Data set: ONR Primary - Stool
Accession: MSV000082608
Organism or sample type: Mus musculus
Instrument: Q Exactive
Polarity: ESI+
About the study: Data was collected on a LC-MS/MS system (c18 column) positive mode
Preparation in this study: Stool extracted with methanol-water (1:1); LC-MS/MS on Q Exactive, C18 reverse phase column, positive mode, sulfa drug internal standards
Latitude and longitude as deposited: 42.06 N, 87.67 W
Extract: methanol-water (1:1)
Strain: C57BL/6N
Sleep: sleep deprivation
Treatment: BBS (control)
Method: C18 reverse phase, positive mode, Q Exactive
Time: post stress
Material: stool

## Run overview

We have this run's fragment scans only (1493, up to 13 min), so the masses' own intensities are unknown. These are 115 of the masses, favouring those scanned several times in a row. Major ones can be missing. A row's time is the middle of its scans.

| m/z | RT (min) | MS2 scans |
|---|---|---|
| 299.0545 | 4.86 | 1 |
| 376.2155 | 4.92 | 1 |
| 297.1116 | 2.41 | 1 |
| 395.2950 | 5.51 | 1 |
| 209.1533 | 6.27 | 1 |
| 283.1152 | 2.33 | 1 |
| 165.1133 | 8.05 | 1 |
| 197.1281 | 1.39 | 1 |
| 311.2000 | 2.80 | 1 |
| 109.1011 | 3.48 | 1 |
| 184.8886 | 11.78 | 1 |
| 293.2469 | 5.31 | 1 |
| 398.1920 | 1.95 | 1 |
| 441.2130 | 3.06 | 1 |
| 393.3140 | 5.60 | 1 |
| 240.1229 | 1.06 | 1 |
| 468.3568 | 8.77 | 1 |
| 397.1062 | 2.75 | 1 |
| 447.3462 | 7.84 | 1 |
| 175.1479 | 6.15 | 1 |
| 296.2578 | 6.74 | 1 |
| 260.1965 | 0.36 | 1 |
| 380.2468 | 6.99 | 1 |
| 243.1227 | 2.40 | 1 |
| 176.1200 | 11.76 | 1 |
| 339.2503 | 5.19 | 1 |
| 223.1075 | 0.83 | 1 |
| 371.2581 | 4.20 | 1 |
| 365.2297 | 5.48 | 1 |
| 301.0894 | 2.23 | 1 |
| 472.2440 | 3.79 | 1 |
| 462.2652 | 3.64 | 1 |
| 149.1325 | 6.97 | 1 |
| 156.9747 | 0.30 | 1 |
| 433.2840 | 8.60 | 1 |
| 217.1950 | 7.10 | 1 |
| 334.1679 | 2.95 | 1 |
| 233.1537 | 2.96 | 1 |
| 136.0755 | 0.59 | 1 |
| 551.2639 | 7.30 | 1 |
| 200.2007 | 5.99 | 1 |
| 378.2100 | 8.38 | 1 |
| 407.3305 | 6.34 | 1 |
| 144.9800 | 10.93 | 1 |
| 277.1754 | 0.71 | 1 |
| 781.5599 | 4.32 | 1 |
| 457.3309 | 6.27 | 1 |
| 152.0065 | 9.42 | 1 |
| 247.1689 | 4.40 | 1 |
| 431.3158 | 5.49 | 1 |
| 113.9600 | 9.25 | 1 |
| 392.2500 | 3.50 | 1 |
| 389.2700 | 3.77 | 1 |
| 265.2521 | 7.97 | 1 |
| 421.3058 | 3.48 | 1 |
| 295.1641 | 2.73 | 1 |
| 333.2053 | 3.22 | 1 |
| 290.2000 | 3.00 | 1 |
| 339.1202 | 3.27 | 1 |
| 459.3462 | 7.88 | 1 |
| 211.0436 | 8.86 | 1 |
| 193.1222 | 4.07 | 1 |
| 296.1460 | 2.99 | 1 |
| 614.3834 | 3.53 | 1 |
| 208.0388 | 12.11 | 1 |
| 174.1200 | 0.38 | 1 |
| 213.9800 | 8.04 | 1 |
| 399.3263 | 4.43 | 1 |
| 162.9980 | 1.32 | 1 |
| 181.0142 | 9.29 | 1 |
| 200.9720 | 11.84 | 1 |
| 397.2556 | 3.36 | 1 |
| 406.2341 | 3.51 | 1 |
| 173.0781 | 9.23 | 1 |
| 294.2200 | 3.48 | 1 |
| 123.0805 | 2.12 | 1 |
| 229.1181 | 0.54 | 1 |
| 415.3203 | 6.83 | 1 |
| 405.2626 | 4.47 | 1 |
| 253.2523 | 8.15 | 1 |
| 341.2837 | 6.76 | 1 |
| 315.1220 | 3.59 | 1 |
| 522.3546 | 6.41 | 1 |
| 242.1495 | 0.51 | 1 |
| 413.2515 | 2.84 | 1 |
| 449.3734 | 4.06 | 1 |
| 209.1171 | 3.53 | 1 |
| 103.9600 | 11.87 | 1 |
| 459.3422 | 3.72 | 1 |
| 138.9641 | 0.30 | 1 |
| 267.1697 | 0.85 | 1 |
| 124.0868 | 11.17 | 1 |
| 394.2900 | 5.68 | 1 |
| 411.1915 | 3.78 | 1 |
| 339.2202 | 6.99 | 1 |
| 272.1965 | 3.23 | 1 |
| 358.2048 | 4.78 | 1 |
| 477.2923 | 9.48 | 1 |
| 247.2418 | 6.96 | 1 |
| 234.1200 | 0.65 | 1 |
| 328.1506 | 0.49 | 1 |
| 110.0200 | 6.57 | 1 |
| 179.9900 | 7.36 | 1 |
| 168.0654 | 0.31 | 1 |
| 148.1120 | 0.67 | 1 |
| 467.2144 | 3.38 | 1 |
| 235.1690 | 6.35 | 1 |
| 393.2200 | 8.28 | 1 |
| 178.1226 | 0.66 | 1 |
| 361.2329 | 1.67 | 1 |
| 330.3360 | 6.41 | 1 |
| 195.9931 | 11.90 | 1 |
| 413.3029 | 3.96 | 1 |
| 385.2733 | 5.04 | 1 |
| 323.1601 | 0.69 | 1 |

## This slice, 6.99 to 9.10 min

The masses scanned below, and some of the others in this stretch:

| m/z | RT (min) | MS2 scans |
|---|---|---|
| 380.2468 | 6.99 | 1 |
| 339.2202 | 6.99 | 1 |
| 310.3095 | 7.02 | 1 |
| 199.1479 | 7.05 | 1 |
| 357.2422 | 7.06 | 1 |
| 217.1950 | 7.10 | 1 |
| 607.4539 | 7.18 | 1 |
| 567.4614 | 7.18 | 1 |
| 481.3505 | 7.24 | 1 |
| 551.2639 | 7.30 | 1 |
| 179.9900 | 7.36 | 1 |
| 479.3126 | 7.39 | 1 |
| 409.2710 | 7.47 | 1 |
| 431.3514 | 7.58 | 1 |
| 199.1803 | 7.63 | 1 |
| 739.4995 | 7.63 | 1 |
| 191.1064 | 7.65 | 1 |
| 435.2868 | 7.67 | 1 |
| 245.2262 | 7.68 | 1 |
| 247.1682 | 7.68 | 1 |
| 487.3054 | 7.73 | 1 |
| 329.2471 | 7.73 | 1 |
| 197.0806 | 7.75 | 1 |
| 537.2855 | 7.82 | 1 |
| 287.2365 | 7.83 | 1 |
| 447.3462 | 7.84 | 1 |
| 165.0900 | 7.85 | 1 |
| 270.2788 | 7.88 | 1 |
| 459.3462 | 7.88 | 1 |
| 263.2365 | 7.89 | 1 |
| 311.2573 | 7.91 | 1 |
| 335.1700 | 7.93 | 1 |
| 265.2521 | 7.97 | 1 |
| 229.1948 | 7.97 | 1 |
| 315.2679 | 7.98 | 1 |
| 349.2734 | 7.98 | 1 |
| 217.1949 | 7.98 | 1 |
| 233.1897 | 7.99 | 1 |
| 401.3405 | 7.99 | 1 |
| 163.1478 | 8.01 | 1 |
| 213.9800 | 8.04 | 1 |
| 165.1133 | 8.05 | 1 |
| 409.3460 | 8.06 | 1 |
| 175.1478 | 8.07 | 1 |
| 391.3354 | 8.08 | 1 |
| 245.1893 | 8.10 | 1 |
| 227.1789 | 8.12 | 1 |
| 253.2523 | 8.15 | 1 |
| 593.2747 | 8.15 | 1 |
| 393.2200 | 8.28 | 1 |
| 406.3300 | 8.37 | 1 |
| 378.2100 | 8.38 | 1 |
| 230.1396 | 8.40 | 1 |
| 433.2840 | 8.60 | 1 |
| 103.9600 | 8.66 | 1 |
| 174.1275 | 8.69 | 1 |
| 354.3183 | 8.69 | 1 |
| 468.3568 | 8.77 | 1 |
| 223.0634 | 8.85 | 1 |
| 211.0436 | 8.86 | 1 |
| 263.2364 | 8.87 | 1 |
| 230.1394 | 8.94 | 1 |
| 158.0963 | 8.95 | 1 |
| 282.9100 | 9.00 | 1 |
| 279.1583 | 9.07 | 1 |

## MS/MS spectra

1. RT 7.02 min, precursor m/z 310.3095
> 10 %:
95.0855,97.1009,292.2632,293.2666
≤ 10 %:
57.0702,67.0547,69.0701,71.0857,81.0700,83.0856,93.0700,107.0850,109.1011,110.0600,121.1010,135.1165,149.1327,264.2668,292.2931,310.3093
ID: Small ions: 110.0600 C6H8NO+, 109.1011 C8H13+, 97.1009 C7H13+, 95.0855 C7H11+, 83.0856 C6H11+, 81.0700 C6H9+, 69.0701 C5H9+.

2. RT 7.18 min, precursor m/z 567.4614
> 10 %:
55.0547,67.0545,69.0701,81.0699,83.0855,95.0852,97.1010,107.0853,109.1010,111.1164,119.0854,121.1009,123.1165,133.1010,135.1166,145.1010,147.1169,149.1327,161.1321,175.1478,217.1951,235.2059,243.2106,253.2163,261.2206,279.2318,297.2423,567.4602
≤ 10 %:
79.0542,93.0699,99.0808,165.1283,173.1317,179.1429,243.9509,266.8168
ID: Ion formula probably C34H63O6+.
Peaks:
55.0547 C4H7+
67.0545 C5H7+
69.0701 C5H9+
79.0542 C6H7+
81.0699 C6H9+
83.0855 C6H11+
93.0699 C7H9+
95.0852 C7H11+
97.1010 C7H13+
99.0808 C6H11O+
107.0853 C8H11+
109.1010 C8H13+
111.1164 C8H15+
119.0854 C9H11+
121.1009 C9H13+
123.1165 C9H15+
133.1010 C10H13+
135.1166 C10H15+
145.1010 C11H13+
147.1169 C11H15+
149.1327 C11H17+
161.1321 C12H17+
165.1283 C11H17O+
173.1317 C13H17+
175.1478 C13H19+
179.1429 C12H19O+
217.1951 C16H25+
235.2059 C16H27O+
243.2106 C18H27+
253.2163 C16H29O2+
261.2206 C18H29O+
279.2318 C18H31O2+
297.2423 C18H33O3+
567.4602 precursor

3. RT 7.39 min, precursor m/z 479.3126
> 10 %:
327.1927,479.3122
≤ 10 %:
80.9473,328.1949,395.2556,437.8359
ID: Composition C29H44NaO4+; not identified further. This ion alone may not settle the call.
Peaks:
327.1927 C19H28NaO3+
395.2556 C24H36NaO3+ loss of C5H8O
479.3122 precursor

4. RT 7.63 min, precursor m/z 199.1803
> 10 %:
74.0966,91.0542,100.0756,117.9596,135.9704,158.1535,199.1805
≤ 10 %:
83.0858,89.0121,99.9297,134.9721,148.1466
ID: Likely formula C11H22N2O ([M+H]+, ion C11H23N2O+). Class: Organic carbonic acids and derivatives.
Possible structures for C11H22N2O [M+H]+ (probability):
3-cyclohexyl-1,1-diethylurea, CCN(CC)C(=O)NC1CCCCC1, p=0.38
something else, p=0.62
Peaks:
74.0966 C4H12N+
83.0858 C6H11+
91.0542 C7H7+
100.0756 C5H10NO+ loss of C6H13N
158.1535 C9H20NO+ loss of C2H3N
199.1805 precursor

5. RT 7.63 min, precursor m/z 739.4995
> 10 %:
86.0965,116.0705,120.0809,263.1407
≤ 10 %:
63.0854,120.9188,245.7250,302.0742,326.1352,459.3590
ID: Likely formula C42H66N4O7 ([M+H]+, ion C42H67N4O7+). Class: Carboxylic acids and derivatives.
Possible structures for C42H66N4O7 [M+H]+ (probability):
CCCCCC=CCC=CCCCCCCCC(=O)NC(C(=O)NC(C(=O)NC(Cc1ccccc1)C(=O)N1CCCC1C(=O)O)C(C)CC)C(C)O (in silico), p=0.18
something else, p=0.82
Peaks:
86.0965 C5H12N+
116.0705 C5H10NO2+
120.0809 C8H10N+
263.1407 C17H17N3+•
326.1352 C14H20N3O6+
459.3590 C28H47N2O3+

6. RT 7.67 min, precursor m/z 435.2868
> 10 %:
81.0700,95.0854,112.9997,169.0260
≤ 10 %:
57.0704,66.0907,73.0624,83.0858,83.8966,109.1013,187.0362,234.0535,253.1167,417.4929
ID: Likely formula C22H43O6P ([M+H]+, ion C22H44O6P+).
Possible structures for C22H43O6P [M+H]+ (probability):
CCCCCCCCC=CCCCCCCC=COCC(O)COP(=O)(O)OC (in silico), p=0.15
something else, p=0.85
Peaks:
57.0704 C4H9+
81.0700 C6H9+
83.0858 C6H11+
95.0854 C7H11+
109.1013 C8H13+
112.9997 CH6O4P+
169.0260 C4H10O5P+
187.0362 C4H12O6P+

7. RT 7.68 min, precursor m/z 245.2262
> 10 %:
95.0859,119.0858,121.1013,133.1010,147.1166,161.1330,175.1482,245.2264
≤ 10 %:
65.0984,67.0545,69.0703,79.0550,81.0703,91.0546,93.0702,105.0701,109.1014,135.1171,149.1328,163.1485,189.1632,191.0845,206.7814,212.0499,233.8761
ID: Composition C18H29+; not identified further.
Peaks:
67.0545 C5H7+
69.0703 C5H9+
79.0550 C6H7+
81.0703 C6H9+
91.0546 C7H7+
93.0702 C7H9+
95.0859 C7H11+
105.0701 C8H9+
109.1014 C8H13+
119.0858 C9H11+
121.1013 C9H13+
133.1010 C10H13+
135.1171 C10H15+
147.1166 C11H15+ loss of C7H14
149.1328 C11H17+ loss of C7H12
161.1330 C12H17+ loss of C6H12
163.1485 C12H19+ loss of C6H10
175.1482 C13H19+ loss of C5H10
189.1632 C14H21+ loss of C4H8
245.2264 precursor

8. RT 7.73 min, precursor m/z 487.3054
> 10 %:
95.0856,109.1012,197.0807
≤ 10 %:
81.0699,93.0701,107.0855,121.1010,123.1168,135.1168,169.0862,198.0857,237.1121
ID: Composition C29H43O6+; not identified further. Class: Prenol lipids.
Peaks:
81.0699 C6H9+
93.0701 C7H9+
95.0856 C7H11+
107.0855 C8H11+
109.1012 C8H13+
121.1010 C9H13+
123.1168 C9H15+
135.1168 C10H15+
169.0862 C9H13O3+
197.0807 C10H13O4+
237.1121 C13H17O4+

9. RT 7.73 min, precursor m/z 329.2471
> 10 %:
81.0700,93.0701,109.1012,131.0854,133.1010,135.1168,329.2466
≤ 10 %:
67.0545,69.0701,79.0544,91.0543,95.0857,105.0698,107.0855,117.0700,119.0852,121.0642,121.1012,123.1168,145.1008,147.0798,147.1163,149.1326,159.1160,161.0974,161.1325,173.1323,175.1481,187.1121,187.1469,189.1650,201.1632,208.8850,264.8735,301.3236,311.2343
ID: Composition C22H33O2+; not identified further. Class: Fatty Acyls.
Peaks:
67.0545 C5H7+
69.0701 C5H9+
79.0544 C6H7+
81.0700 C6H9+
91.0543 C7H7+
93.0701 C7H9+
95.0857 C7H11+
105.0698 C8H9+
107.0855 C8H11+
109.1012 C8H13+
117.0700 C9H9+
119.0852 C9H11+
121.0642 C8H9O+
121.1012 C9H13+
123.1168 C9H15+
131.0854 C10H11+
133.1010 C10H13+
135.1168 C10H15+
145.1008 C11H13+
147.0798 C10H11O+
147.1163 C11H15+
149.1326 C11H17+
159.1160 C12H15+
161.1325 C12H17+
173.1323 C13H17+
175.1481 C13H19+
187.1121 C13H15O+
201.1632 C15H21+
329.2466 precursor

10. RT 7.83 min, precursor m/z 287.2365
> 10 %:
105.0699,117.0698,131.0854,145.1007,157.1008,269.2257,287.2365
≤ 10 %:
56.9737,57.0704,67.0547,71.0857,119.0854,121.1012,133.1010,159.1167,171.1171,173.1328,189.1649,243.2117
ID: Composition C20H31O+; not identified further. Class: Fatty Acyls.
Peaks:
57.0704 C4H9+
67.0547 C5H7+
71.0857 C5H11+
105.0699 C8H9+
117.0698 C9H9+
119.0854 C9H11+
121.1012 C9H13+
131.0854 C10H11+
133.1010 C10H13+
145.1007 C11H13+
157.1008 C12H13+
159.1167 C12H15+
171.1171 C13H15+
173.1328 C13H17+
269.2257 C20H29+ loss of H2O
287.2365 precursor

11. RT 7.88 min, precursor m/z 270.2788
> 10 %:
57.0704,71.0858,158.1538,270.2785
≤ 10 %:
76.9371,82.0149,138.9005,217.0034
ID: Likely formula C17H35NO ([M+H]+, ion C17H36NO+).
Possible structures for C17H35NO [M+H]+ (probability):
N,N-bis(2-ethylhexyl)formamide, CCCCC(CC)CN(C=O)CC(CC)CCCC, p=0.28
N,N-dioctylformamide, CCCCCCCCN(C=O)CCCCCCCC, p=0.06
N-octylnonanamide, CCCCCCCCNC(=O)CCCCCCCC, p=0.04
something else, p=0.62
Peaks:
57.0704 C4H9+
71.0858 C5H11+
158.1538 C9H20NO+
270.2785 precursor

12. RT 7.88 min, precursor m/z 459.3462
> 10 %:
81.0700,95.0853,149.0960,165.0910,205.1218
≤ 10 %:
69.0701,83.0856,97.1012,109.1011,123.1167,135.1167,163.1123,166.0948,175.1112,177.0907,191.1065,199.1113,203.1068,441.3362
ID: Composition C29H47O4+; not identified further. Class: Prenol lipids.
Peaks:
69.0701 C5H9+
81.0700 C6H9+
83.0856 C6H11+
95.0853 C7H11+
97.1012 C7H13+
109.1011 C8H13+
123.1167 C9H15+
149.0960 C10H13O+
163.1123 C11H15O+
165.0910 C10H13O2+
177.0907 C11H13O2+
191.1065 C12H15O2+
203.1068 C13H15O2+
205.1218 C13H17O2+
441.3362 C29H45O3+ loss of H2O

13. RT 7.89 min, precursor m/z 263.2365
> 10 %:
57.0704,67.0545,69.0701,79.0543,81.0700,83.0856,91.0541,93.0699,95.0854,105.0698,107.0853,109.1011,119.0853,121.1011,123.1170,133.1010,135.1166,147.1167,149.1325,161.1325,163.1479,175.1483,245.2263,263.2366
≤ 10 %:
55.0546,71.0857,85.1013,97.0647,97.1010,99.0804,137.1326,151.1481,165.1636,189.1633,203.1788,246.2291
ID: Composition C18H31O+; not identified further. Class: Fatty Acyls. May be an in-source fragment.
Peaks:
55.0546 C4H7+
57.0704 C4H9+
67.0545 C5H7+
69.0701 C5H9+
71.0857 C5H11+
79.0543 C6H7+
81.0700 C6H9+
83.0856 C6H11+
85.1013 C6H13+
91.0541 C7H7+
93.0699 C7H9+
95.0854 C7H11+
97.0647 C6H9O+
97.1010 C7H13+
99.0804 C6H11O+
105.0698 C8H9+
107.0853 C8H11+
109.1011 C8H13+
119.0853 C9H11+
121.1011 C9H13+
123.1170 C9H15+
133.1010 C10H13+
135.1166 C10H15+
137.1326 C10H17+
147.1167 C11H15+
149.1325 C11H17+
151.1481 C11H19+
161.1325 C12H17+
163.1479 C12H19+
165.1636 C12H21+ loss of C6H10O
175.1483 C13H19+ loss of C5H12O
189.1633 C14H21+ loss of C4H10O
203.1788 C15H23+ loss of C3H8O
245.2263 C18H29+ loss of H2O
263.2366 precursor

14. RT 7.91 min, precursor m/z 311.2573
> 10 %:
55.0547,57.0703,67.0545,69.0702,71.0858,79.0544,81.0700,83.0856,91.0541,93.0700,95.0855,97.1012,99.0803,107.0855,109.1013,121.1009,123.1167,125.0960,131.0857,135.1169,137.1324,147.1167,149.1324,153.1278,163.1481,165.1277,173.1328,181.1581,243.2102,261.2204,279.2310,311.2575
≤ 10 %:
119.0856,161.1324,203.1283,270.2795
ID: Composition C19H35O3+; not identified further. Class: Fatty Acyls.
Peaks:
55.0547 C4H7+
57.0703 C4H9+
67.0545 C5H7+
69.0702 C5H9+
71.0858 C5H11+
79.0544 C6H7+
81.0700 C6H9+
83.0856 C6H11+
91.0541 C7H7+
93.0700 C7H9+
95.0855 C7H11+
97.1012 C7H13+
99.0803 C6H11O+
107.0855 C8H11+
109.1013 C8H13+
119.0856 C9H11+
121.1009 C9H13+
123.1167 C9H15+
125.0960 C8H13O+
131.0857 C10H11+
135.1169 C10H15+
137.1324 C10H17+
147.1167 C11H15+
149.1324 C11H17+
153.1278 C10H17O+
161.1324 C12H17+
163.1481 C12H19+
165.1277 C11H17O+
181.1581 C12H21O+
243.2102 C18H27+
261.2204 C18H29O+
279.2310 C18H31O2+ loss of CH4O
311.2575 precursor

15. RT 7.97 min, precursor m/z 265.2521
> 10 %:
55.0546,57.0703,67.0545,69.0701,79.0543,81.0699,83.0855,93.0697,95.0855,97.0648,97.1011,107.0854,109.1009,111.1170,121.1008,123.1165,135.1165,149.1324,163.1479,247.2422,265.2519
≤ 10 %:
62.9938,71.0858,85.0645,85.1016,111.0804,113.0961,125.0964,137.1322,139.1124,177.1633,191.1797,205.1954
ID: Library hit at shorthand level: FA 18:1 | C18H34O2 | [M+H-H2O]+. Compound class: fatty acid.
Peaks:
55.0546 C4H7+
57.0703 C4H9+
67.0545 C5H7+
69.0701 C5H9+
71.0858 C5H11+
79.0543 C6H7+
81.0699 C6H9+
83.0855 C6H11+
85.0645 C5H9O+
85.1016 C6H13+
93.0697 C7H9+
95.0855 C7H11+
97.0648 C6H9O+
97.1011 C7H13+
107.0854 C8H11+
109.1009 C8H13+
111.0804 C7H11O+
111.1170 C8H15+
121.1008 C9H13+
123.1165 C9H15+
125.0964 C8H13O+
135.1165 C10H15+
137.1322 C10H17+
139.1124 C9H15O+
149.1324 C11H17+
163.1479 C12H19+
177.1633 C13H21+ loss of C5H12O
191.1797 C14H23+ loss of C4H10O
205.1954 C15H25+ loss of C3H8O
247.2422 C18H31+ loss of H2O
265.2519 precursor

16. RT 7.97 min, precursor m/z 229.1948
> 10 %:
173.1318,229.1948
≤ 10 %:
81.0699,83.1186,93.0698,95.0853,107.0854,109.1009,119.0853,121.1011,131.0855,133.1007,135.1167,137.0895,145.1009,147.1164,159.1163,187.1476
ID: Composition C17H25+; not identified further.
Peaks:
81.0699 C6H9+
93.0698 C7H9+
95.0853 C7H11+
107.0854 C8H11+
109.1009 C8H13+
119.0853 C9H11+
121.1011 C9H13+
131.0855 C10H11+ loss of C7H14
133.1007 C10H13+ loss of C7H12
135.1167 C10H15+ loss of C7H10
145.1009 C11H13+ loss of C6H12
147.1164 C11H15+ loss of C6H10
159.1163 C12H15+ loss of C5H10
173.1318 C13H17+ loss of C4H8
187.1476 C14H19+ loss of C3H6
229.1948 precursor

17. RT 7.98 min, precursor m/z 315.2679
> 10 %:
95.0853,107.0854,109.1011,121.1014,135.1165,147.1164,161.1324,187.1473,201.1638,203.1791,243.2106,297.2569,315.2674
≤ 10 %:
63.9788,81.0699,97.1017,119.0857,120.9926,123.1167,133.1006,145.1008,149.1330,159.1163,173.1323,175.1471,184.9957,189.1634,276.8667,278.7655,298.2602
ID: Composition C22H35O+; not identified further. Class: Steroids and steroid derivatives.
Peaks:
81.0699 C6H9+
95.0853 C7H11+
97.1017 C7H13+
107.0854 C8H11+
109.1011 C8H13+
119.0857 C9H11+
121.1014 C9H13+
123.1167 C9H15+
133.1006 C10H13+
135.1165 C10H15+
145.1008 C11H13+
147.1164 C11H15+
149.1330 C11H17+
159.1163 C12H15+
161.1324 C12H17+
173.1323 C13H17+
175.1471 C13H19+
187.1473 C14H19+
189.1634 C14H21+
201.1638 C15H21+
203.1791 C15H23+
243.2106 C18H27+ loss of C4H8O
297.2569 C22H33+ loss of H2O
315.2674 precursor

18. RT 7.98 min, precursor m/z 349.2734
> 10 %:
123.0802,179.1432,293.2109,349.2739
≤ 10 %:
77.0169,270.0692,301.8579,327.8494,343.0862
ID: Composition C22H37O3+; not identified further.
Possible structures for C22H36O3 [M+H]+ (probability):
CCCC=Cc1oc(CCCCCCCCCCC(=O)O)c(C)c1C, p=0.13
something else, p=0.87
Peaks:
123.0802 C8H11O+
179.1432 C12H19O+
293.2109 C18H29O3+ loss of C4H8
349.2739 precursor

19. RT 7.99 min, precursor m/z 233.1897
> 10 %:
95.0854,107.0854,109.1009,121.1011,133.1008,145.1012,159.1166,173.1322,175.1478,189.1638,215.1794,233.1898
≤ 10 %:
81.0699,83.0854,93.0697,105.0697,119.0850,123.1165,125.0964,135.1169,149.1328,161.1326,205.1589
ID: Composition C16H25O+; not identified further.
Peaks:
81.0699 C6H9+
83.0854 C6H11+
93.0697 C7H9+
95.0854 C7H11+
105.0697 C8H9+
107.0854 C8H11+
109.1009 C8H13+
119.0850 C9H11+
121.1011 C9H13+
123.1165 C9H15+
125.0964 C8H13O+
133.1008 C10H13+
135.1169 C10H15+ loss of C6H10O
145.1012 C11H13+ loss of C5H12O
149.1328 C11H17+ loss of C5H8O
159.1166 C12H15+ loss of C4H10O
161.1326 C12H17+ loss of C4H8O
173.1322 C13H17+ loss of C3H8O
175.1478 C13H19+ loss of C3H6O
189.1638 C14H21+ loss of C2H4O
205.1589 C14H21O+ loss of C2H4
215.1794 C16H23+ loss of H2O
233.1898 precursor

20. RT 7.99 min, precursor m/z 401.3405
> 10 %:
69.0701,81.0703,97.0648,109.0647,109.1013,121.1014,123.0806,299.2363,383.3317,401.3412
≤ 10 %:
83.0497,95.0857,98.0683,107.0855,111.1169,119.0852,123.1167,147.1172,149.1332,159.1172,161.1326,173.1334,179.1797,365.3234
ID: Composition C27H45O2+; not identified further. Class: Steroids and steroid derivatives.
Peaks:
69.0701 C5H9+
81.0703 C6H9+
83.0497 C5H7O+
95.0857 C7H11+
97.0648 C6H9O+
107.0855 C8H11+
109.0647 C7H9O+
109.1013 C8H13+
121.1014 C9H13+
123.0806 C8H11O+
123.1167 C9H15+
147.1172 C11H15+
149.1332 C11H17+
161.1326 C12H17+
299.2363 C21H31O+
383.3317 C27H43O+ loss of H2O
401.3412 precursor

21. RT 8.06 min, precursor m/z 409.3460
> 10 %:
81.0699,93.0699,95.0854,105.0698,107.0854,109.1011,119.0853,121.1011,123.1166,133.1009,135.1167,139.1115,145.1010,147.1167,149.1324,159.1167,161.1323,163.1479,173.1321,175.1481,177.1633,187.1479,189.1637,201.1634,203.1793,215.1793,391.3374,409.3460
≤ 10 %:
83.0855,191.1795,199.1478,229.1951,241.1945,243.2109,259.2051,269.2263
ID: Composition C29H45O+; not identified further.
Peaks:
81.0699 C6H9+
83.0855 C6H11+
93.0699 C7H9+
95.0854 C7H11+
105.0698 C8H9+
107.0854 C8H11+
109.1011 C8H13+
119.0853 C9H11+
121.1011 C9H13+
123.1166 C9H15+
133.1009 C10H13+
135.1167 C10H15+
139.1115 C9H15O+
145.1010 C11H13+
147.1167 C11H15+
149.1324 C11H17+
159.1167 C12H15+
161.1323 C12H17+
163.1479 C12H19+
173.1321 C13H17+
175.1481 C13H19+
177.1633 C13H21+
187.1479 C14H19+
189.1637 C14H21+
191.1795 C14H23+
199.1478 C15H19+
201.1634 C15H21+
203.1793 C15H23+
215.1793 C16H23+
229.1951 C17H25+
241.1945 C18H25+
243.2109 C18H27+
259.2051 C18H27O+
269.2263 C20H29+
409.3460 precursor

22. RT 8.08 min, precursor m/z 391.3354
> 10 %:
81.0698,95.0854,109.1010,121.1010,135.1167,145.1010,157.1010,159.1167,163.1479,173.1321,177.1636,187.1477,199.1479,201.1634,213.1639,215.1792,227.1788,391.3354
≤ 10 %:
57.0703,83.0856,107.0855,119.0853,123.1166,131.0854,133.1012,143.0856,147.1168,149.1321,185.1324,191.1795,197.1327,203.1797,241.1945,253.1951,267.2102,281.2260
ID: Composition C29H43+; not identified further. This ion alone may not settle the call.
Peaks:
57.0703 C4H9+
81.0698 C6H9+
83.0856 C6H11+
95.0854 C7H11+
107.0855 C8H11+
109.1010 C8H13+
119.0853 C9H11+
121.1010 C9H13+
123.1166 C9H15+
131.0854 C10H11+
133.1012 C10H13+
135.1167 C10H15+
143.0856 C11H11+
145.1010 C11H13+
147.1168 C11H15+
149.1321 C11H17+
157.1010 C12H13+
159.1167 C12H15+
163.1479 C12H19+
173.1321 C13H17+
177.1636 C13H21+
185.1324 C14H17+
187.1477 C14H19+
191.1795 C14H23+
197.1327 C15H17+
199.1479 C15H19+
201.1634 C15H21+
203.1797 C15H23+
213.1639 C16H21+
215.1792 C16H23+
227.1788 C17H23+
241.1945 C18H25+
253.1951 C19H25+
267.2102 C20H27+
281.2260 C21H29+
391.3354 precursor

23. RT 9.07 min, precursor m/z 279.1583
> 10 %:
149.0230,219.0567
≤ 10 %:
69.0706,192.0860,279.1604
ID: Likely formula C16H22O4 ([M+H]+, ion C16H23O4+). Class: Benzene and substituted derivatives.
Peaks:
69.0706 C5H9+
149.0230 C8H5O3+
279.1604 precursor

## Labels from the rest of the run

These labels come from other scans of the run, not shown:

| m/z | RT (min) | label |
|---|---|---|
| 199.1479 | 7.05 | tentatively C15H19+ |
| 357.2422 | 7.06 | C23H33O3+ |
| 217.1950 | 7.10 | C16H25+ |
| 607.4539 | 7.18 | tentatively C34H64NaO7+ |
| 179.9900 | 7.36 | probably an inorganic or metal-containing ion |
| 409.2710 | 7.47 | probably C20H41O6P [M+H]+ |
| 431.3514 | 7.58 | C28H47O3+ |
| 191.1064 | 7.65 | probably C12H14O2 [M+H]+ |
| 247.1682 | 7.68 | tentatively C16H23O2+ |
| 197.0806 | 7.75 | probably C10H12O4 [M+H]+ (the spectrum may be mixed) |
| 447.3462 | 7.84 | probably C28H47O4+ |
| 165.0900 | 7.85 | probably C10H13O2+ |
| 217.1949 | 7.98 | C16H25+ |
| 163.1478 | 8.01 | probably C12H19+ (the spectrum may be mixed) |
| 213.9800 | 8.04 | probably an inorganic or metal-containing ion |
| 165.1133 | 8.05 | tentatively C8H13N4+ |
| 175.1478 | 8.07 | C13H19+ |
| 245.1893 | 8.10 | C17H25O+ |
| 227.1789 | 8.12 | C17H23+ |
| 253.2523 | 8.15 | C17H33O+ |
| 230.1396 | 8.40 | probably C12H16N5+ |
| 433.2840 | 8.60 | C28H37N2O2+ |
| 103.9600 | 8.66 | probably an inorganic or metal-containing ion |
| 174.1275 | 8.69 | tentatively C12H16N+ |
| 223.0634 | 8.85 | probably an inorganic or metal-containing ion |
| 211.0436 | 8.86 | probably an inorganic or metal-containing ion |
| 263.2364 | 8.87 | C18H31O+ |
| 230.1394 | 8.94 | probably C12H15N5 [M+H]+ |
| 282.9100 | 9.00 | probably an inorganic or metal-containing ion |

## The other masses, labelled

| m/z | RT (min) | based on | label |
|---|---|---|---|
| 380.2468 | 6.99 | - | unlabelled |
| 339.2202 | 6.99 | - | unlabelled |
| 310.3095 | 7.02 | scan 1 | unlabelled |
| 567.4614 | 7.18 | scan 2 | tentatively C34H63O6+ |
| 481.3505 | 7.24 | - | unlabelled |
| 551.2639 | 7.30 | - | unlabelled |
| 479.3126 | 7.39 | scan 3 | probably C29H44NaO4+ |
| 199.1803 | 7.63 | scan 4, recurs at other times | probably C11H22N2O [M+H]+ (perhaps background, or a peak's tail) |
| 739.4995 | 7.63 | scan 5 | probably C42H66N4O7 [M+H]+ |
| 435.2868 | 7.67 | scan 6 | probably C22H43O6P [M+H]+ |
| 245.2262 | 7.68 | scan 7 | C18H29+ |
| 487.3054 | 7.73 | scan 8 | C29H43O6+ |
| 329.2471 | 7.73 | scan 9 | C22H33O2+ |
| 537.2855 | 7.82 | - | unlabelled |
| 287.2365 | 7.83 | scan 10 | C20H31O+ |
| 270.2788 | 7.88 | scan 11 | probably C17H35NO [M+H]+ |
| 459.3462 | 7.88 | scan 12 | C29H47O4+ |
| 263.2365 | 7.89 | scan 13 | C18H31O+ |
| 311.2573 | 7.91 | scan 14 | C19H35O3+ |
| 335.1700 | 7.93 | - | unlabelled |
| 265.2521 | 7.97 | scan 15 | putatively FA 18:1, C18H34O2 [M+H-H2O]+ |
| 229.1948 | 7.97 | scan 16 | C17H25+ |
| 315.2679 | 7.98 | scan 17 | C22H35O+ |
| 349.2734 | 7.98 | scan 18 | C22H37O3+ |
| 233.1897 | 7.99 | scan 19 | C16H25O+ |
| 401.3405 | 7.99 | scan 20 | C27H45O2+ |
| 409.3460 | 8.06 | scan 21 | C29H45O+ |
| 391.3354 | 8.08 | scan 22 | probably C29H43+ |
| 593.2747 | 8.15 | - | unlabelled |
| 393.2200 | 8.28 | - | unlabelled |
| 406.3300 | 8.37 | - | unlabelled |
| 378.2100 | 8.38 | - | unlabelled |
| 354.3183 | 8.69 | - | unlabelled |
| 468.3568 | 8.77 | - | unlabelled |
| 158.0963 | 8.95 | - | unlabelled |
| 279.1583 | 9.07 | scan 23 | probably C16H22O4 [M+H]+ |